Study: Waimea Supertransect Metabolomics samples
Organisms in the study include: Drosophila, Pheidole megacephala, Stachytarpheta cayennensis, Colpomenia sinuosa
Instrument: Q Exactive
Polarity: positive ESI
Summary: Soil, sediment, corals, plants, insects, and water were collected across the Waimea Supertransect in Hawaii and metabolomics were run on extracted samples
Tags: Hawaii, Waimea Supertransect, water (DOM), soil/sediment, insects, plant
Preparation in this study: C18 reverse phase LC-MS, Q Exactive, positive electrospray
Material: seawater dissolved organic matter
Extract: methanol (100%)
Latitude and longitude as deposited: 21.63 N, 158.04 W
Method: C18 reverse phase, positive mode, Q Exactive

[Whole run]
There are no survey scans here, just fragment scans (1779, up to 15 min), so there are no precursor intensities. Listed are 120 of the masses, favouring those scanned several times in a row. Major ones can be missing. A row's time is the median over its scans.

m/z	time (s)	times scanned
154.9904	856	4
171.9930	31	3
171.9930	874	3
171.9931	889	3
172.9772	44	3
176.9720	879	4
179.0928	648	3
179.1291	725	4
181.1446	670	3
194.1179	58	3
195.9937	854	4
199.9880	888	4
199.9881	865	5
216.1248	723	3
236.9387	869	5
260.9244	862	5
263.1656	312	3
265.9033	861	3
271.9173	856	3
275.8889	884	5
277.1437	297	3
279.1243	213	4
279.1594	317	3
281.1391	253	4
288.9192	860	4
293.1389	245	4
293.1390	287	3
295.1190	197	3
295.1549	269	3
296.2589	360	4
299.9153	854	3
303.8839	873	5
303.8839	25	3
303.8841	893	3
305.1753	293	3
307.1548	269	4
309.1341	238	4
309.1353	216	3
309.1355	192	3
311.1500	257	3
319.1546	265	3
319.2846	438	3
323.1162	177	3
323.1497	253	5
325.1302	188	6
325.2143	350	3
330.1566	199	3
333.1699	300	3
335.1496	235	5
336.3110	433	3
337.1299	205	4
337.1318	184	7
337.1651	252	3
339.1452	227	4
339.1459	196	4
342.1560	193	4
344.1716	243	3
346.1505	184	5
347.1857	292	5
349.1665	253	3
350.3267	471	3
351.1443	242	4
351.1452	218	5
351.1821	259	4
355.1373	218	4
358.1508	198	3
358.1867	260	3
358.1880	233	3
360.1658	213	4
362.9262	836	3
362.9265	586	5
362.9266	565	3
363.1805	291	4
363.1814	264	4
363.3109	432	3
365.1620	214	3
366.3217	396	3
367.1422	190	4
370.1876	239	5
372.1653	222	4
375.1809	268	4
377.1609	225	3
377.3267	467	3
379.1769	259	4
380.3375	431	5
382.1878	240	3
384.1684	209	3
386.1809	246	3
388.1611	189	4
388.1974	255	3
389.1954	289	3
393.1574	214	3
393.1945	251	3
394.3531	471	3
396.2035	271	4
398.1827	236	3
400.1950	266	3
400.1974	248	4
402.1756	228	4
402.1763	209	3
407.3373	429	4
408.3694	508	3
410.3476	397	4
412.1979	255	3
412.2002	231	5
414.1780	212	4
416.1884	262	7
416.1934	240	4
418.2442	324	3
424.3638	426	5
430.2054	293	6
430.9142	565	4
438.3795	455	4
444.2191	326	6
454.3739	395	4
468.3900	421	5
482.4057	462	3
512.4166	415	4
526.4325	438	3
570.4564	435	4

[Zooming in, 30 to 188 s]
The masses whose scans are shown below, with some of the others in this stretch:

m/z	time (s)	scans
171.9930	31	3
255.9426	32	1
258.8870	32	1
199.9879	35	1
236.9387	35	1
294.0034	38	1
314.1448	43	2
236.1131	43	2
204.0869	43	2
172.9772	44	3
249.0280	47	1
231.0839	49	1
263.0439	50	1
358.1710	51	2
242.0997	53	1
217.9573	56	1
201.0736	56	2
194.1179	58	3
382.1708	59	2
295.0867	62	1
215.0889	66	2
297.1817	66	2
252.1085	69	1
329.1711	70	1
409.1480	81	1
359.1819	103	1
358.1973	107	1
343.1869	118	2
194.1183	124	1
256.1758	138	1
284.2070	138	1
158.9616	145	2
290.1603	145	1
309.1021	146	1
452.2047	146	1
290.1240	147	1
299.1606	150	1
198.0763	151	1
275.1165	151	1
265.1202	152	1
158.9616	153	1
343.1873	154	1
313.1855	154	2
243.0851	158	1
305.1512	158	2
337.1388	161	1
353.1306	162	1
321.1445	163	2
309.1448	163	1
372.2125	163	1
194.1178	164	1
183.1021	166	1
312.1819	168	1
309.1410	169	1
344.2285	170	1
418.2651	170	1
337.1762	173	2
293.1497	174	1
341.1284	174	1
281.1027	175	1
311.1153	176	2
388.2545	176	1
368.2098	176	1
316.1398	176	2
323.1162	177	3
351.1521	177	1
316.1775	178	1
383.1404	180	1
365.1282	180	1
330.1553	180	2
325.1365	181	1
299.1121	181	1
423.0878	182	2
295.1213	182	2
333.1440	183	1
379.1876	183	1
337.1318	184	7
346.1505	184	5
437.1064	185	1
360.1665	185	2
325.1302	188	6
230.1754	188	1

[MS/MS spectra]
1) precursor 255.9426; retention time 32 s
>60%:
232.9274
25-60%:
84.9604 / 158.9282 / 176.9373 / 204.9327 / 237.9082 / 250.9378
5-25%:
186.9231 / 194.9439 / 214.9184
Likely inorganic or metal-containing ion. (p = 0.80)

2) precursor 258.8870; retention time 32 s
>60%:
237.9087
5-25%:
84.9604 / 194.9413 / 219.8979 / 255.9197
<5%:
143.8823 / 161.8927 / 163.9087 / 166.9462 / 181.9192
Likely inorganic or metal-containing ion. (p = 0.80)

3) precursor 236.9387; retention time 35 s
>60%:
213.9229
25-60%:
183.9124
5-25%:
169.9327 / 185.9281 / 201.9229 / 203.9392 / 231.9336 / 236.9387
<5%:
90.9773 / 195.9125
Likely inorganic or metal-containing ion. (p = 0.80)

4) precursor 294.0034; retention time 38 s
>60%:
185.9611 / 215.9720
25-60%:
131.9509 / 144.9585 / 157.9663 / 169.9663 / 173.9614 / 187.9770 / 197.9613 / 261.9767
Likely inorganic or metal-containing ion. (p = 0.80)

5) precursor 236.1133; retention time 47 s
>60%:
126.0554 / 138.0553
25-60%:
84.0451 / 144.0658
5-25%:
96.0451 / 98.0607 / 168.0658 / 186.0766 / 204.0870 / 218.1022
Likely Methyl 2-acetamido-2-deoxy-glucopyranoside, COC1OC(CO)C(O)C(O)C1NC(C)=O or a close isomer (C9H17NO6, [M+H]+). (p = 0.78). Class: Organooxygen compounds.
Peak assignments: 218.1022 C9H16NO5+ loss of H2O | 204.0870 C8H14NO5+ loss of CH4O | 186.0766 C8H12NO4+ | 168.0658 C8H10NO3+ | 144.0658 C6H10NO3+ loss of C3H8O3 | 138.0553 C7H8NO2+ | 126.0554 C6H8NO2+ | 98.0607 C5H8NO+ loss of C4H10O5 | 96.0451 C5H6NO+ | 84.0451 C4H6NO+ loss of C5H12O5

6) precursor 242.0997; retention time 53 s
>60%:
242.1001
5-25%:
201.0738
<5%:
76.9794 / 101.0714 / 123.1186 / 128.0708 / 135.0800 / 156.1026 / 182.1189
Best ion formula, uncertain: C9H17NNaO5+. This scan alone may not settle the call. (p = 0.75).
Peak assignments: 242.1001 C9H17NNaO5+ (precursor) | 201.0738 C7H14NaO5+ loss of C2H3N | 156.1026 C8H14NO2+ loss of CH3NaO3 | 128.0708 C6H10NO2+ loss of C3H7NaO3

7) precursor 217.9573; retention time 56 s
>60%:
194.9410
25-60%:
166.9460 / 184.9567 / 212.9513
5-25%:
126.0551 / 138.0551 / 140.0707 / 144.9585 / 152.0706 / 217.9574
Reads as iron adduct ion (FeC5H8NO3S+). (p = 0.84)

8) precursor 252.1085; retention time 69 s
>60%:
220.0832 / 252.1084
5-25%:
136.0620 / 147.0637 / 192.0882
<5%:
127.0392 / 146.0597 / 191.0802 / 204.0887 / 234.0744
Precursor loses CH4O to 220.0832, C2H4O2 to 192.0882.

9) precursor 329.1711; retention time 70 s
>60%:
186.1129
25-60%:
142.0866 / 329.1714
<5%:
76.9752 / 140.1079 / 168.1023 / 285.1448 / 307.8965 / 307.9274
C15H25N2O6+; most likely C15H24N2O6 as [M+H]+. No structure assigned. (p = 0.78). Class: Carboxylic acids and derivatives.
Peak assignments: 329.1714 C15H25N2O6+ (precursor) | 186.1129 C9H16NO3+ loss of C6H9NO3 | 142.0866 C7H12NO2+ loss of C8H13NO4

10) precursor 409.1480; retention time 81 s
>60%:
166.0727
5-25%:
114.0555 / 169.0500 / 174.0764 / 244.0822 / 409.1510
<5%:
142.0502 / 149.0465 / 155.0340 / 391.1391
Low-mass fragments fit 114.0555 C5H8NO2+.

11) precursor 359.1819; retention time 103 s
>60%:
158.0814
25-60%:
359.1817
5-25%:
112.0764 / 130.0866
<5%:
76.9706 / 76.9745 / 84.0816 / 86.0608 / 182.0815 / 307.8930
Ranked ion formulas (unconfirmed): C16H27N2O7+ 0.72. The first would be C16H26N2O7 as [M+H]+. If C16H27N2O7+: peaks explained: 158.0814 C7H12NO3+, 130.0866 C6H12NO2+, 112.0764 C6H10NO+.

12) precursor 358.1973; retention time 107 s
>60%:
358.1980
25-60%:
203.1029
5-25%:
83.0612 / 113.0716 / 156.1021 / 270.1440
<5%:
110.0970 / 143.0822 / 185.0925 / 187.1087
Ranked ion formulas (unconfirmed): C16H28N3O6+ 0.71. The first would be C16H27N3O6 as [M+H]+. If C16H28N3O6+: assigned ions: 203.1029 C8H15N2O4+, 187.1087 C8H15N2O3+, 185.0925 C8H13N2O3+, 156.1021 C8H14NO2+, 143.0822 C6H11N2O2+, 113.0716 C5H9N2O+, 110.0970 C7H12N+, 83.0612 C4H7N2+.

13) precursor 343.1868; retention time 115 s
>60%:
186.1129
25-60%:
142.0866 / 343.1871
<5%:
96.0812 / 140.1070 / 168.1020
Best ion formula, uncertain: C16H27N2O6+. (p = 0.68).
Peak assignments: 343.1871 C16H27N2O6+ (precursor) | 186.1129 C9H16NO3+ loss of C7H11NO3 | 142.0866 C7H12NO2+

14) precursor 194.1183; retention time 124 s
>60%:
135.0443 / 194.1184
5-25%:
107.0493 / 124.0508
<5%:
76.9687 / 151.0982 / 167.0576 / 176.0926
Best ion formula, uncertain: C11H16NO2+. (p = 0.79).
Peak assignments: 194.1184 C11H16NO2+ (precursor) | 135.0443 C8H7O2+ loss of C3H9N | 107.0493 C7H7O+ loss of C4H9NO

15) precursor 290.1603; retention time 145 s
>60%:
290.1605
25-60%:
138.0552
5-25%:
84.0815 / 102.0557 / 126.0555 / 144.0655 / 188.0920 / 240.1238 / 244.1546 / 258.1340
C13H24NO6+; most likely C13H23NO6 as [M+H]+. No structure assigned. (p = 0.88).
Peak assignments: 290.1605 C13H24NO6+ (precursor) | 258.1340 C12H20NO5+ loss of CH4O | 244.1546 C12H22NO4+ loss of CH2O2 | 240.1238 C12H18NO4+ | 188.0920 C8H14NO4+ loss of C5H10O2 | 144.0655 C6H10NO3+ loss of C7H14O3 | 138.0552 C7H8NO2+ | 126.0555 C6H8NO2+ loss of C7H16O4 | 102.0557 C4H8NO2+ loss of C9H16O4 | 84.0815 C5H10N+

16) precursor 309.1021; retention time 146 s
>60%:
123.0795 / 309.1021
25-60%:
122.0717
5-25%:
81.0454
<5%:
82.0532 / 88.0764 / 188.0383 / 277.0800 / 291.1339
Best ion formula, uncertain: C13H17N4O3S+. (p = 0.66).
Peak assignments: 309.1021 C13H17N4O3S+ (precursor) | 123.0795 C6H9N3+• | 122.0717 C6H8N3+ loss of C7H9NO3S | 81.0454 C4H5N2+
Possible structures (probability): 30% cycotiamine, CC(=C1CCOC(=O)S1)N(C=O)Cc1cnc(C)nc1N as [M+H]+ | 6% Cc1ncc(C[n+]2csc(CCOC(=O)O)c2C)c(N)n1 as [M]+ (in silico) | 64% other

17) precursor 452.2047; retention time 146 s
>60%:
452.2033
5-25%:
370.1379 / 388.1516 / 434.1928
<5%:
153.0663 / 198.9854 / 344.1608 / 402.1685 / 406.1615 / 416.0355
Ranked ion formulas (unconfirmed): C21H30N3O8+ 0.17.

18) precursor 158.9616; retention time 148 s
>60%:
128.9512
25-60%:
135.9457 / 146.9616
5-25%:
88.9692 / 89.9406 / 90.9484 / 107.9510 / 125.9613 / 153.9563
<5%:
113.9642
Likely salt cluster ion. (p = 0.80)

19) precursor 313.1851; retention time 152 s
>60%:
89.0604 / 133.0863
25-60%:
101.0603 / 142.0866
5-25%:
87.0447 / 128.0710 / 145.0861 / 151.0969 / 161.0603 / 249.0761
Low-mass fragments fit 101.0603 C5H9O2+, 89.0604 C4H9O2+, 87.0447 C4H7O2+. Often a marker: 89.0604 (polyethylene glycol unit); isomers are possible.

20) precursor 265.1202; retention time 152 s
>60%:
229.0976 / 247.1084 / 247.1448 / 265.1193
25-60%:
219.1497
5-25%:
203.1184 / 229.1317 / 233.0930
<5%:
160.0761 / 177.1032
Composition C13H17N2O4+; not identified further. (p = 0.99).
Peak assignments: 265.1193 C13H17N2O4+ (precursor) | 247.1084 C13H15N2O3+ loss of H2O | 233.0930 C12H13N2O3+ loss of CH4O | 229.0976 C13H13N2O2+ loss of 2 H2O | 203.1184 C12H15N2O+ loss of CH2O3

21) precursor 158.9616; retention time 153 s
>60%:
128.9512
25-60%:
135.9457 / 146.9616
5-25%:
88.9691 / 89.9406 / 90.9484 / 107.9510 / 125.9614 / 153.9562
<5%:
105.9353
Likely salt cluster ion. (p = 0.80)

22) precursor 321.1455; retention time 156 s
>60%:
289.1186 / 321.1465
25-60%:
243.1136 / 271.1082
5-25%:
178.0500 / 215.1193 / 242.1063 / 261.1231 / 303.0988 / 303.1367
C16H21N2O5+; most likely C16H20N2O5 as [M+H]+. No structure assigned. (p = 0.72).
Peak assignments: 321.1465 C16H21N2O5+ (precursor) | 303.1367 C16H19N2O4+ loss of H2O | 289.1186 C15H17N2O4+ loss of CH4O | 271.1082 C15H15N2O3+ | 243.1136 C14H15N2O2+ loss of C2H6O3 | 215.1193 C13H15N2O+ loss of C3H6O4 | 178.0500 C9H8NO3+ loss of C7H13NO2

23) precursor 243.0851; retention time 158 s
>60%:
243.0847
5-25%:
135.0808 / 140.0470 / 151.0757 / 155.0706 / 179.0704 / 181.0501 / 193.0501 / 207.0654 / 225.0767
Precursor loses 2 H2O to 207.0654, CH2O2 + H2O to 179.0704.

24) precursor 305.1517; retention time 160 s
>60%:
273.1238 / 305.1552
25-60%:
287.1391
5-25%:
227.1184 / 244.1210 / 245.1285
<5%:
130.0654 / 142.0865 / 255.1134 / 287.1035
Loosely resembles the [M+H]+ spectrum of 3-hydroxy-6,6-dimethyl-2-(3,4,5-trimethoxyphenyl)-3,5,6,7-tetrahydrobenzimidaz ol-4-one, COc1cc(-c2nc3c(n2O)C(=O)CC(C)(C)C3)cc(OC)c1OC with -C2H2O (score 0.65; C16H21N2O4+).

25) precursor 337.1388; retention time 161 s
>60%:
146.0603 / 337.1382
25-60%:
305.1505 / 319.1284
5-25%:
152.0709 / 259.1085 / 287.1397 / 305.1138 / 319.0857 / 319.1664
Precursor loses H2O to 319.1284, CH4O to 305.1138.

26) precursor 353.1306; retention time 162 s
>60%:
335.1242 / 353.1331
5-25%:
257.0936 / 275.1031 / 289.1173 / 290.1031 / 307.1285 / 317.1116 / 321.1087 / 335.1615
Reads as calcium adduct ion (CaC16H26N2O2Cl+). This scan alone may not settle the call. (p = 0.68)

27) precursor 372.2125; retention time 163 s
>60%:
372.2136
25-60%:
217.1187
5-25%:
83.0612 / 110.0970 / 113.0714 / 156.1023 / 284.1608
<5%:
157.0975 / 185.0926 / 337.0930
Low-mass fragments fit 113.0714 C5H9N2O+, 110.0970 C7H12N+, 83.0612 C4H7N2+. Ranked ion formulas (unconfirmed): C17H30N3O6+ 0.18.

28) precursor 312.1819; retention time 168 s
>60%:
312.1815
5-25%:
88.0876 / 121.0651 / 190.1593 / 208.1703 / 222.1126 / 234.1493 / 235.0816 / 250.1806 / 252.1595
Low-mass fragments fit 88.0876 C3H10N3+.

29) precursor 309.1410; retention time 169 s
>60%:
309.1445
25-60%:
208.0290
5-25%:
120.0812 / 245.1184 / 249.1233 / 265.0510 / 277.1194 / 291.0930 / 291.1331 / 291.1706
Best ion formula, uncertain: C13H22N2NaO5+. This scan alone may not settle the call.

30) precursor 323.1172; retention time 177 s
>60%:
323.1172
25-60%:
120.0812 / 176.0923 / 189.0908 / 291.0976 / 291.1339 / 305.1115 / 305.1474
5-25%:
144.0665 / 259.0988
Low-mass fragments fit 144.0665 C6H10NO3+, 120.0812 C8H10N+. Often a marker: 120.0812 (phenylalanine immonium); isomers are possible.

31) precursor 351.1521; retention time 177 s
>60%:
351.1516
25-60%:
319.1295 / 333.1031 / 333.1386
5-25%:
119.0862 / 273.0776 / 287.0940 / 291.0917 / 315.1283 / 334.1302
Low-mass fragments fit 119.0862 C9H11+.

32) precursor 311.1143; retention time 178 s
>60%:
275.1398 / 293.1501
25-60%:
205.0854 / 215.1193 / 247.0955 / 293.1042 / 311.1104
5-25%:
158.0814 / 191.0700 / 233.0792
Precursor loses H2O to 293.1042.

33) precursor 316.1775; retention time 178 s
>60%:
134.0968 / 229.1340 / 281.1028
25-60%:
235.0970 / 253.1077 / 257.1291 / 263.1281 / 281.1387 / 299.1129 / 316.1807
Low-mass fragments fit 134.0968 C9H12N+.

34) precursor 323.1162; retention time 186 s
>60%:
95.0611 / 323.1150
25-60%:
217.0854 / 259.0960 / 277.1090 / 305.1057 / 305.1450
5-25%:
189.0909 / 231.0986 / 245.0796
Reads as calcium adduct ion (CaC13H24O5Na+). (p = 0.54)

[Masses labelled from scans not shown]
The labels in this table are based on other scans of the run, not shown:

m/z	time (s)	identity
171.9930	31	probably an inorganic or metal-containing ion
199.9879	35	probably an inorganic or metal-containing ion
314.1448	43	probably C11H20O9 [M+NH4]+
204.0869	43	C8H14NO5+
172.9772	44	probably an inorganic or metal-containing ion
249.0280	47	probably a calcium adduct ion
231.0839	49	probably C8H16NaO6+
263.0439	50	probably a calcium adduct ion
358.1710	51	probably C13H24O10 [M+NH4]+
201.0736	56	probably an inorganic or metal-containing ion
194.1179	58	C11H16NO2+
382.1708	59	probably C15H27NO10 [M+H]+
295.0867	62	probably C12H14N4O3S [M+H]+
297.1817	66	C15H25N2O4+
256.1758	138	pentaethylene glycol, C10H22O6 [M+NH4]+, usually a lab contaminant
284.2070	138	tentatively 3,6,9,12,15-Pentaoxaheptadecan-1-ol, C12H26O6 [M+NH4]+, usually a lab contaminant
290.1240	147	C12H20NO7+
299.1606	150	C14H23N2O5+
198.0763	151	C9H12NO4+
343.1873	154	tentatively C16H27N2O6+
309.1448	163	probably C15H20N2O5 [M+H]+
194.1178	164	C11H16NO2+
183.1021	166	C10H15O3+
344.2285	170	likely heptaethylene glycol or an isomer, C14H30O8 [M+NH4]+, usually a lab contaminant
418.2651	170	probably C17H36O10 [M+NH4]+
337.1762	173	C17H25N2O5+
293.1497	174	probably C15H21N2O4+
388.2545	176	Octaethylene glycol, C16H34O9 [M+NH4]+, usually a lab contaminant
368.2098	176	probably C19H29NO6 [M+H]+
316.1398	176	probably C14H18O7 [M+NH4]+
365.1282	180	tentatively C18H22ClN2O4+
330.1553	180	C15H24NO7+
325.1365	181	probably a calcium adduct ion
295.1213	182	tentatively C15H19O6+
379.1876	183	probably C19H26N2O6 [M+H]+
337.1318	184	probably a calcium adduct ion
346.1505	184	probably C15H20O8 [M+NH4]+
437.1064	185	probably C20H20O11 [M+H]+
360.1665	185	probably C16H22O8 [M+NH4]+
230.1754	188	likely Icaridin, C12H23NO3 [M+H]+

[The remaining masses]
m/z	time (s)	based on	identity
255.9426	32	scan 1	probably an inorganic or metal-containing ion
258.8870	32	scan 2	probably an inorganic or metal-containing ion
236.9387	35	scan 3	probably an inorganic or metal-containing ion
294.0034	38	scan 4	probably an inorganic or metal-containing ion
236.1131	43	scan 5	likely Methyl 2-acetamido-2-deoxy-glucopyranoside or an isomer, C9H17NO6 [M+H]+
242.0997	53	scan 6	tentatively C9H17NNaO5+
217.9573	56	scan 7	probably an iron adduct ion
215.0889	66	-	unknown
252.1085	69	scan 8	unknown
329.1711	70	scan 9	probably C15H24N2O6 [M+H]+
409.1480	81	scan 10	unknown
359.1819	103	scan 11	unknown
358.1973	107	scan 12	unknown
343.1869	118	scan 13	tentatively C16H27N2O6+
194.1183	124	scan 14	tentatively C11H16NO2+
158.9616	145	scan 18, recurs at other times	probably a salt cluster ion (perhaps background, or a peak's tail)
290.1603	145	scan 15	probably C13H23NO6 [M+H]+
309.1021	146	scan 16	tentatively C13H17N4O3S+
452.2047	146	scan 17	unknown
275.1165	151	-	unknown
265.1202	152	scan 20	C13H17N2O4+
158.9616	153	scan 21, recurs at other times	probably a salt cluster ion (perhaps background, or a peak's tail)
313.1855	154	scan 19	unknown
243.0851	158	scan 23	unknown
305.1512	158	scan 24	unknown
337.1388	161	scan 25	unknown
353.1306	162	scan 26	probably a calcium adduct ion
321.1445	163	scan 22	probably C16H20N2O5 [M+H]+
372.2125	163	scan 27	unknown
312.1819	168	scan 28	unknown
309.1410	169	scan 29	tentatively C13H22N2NaO5+
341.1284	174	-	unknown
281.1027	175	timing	probably [M+H-H2O]+ of the molecule that gives 316.1398 (C14H18O7)
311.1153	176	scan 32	unknown
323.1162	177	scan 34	probably a calcium adduct ion
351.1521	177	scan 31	unknown
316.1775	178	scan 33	unknown
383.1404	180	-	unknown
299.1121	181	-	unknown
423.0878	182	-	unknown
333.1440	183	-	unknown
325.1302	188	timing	probably [M+H-H2O]+ of the molecule that gives 360.1665 (C16H22O8)

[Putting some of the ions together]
- At 176 s, 2 masses probably come from one molecule, C14H18O7: 316.1398 [M+NH4]+ and 281.1027 [M+H-H2O]+.
- At 185 s, 2 masses probably come from one molecule, C16H22O8: 360.1665 [M+NH4]+ and 325.1302 [M+H-H2O]+.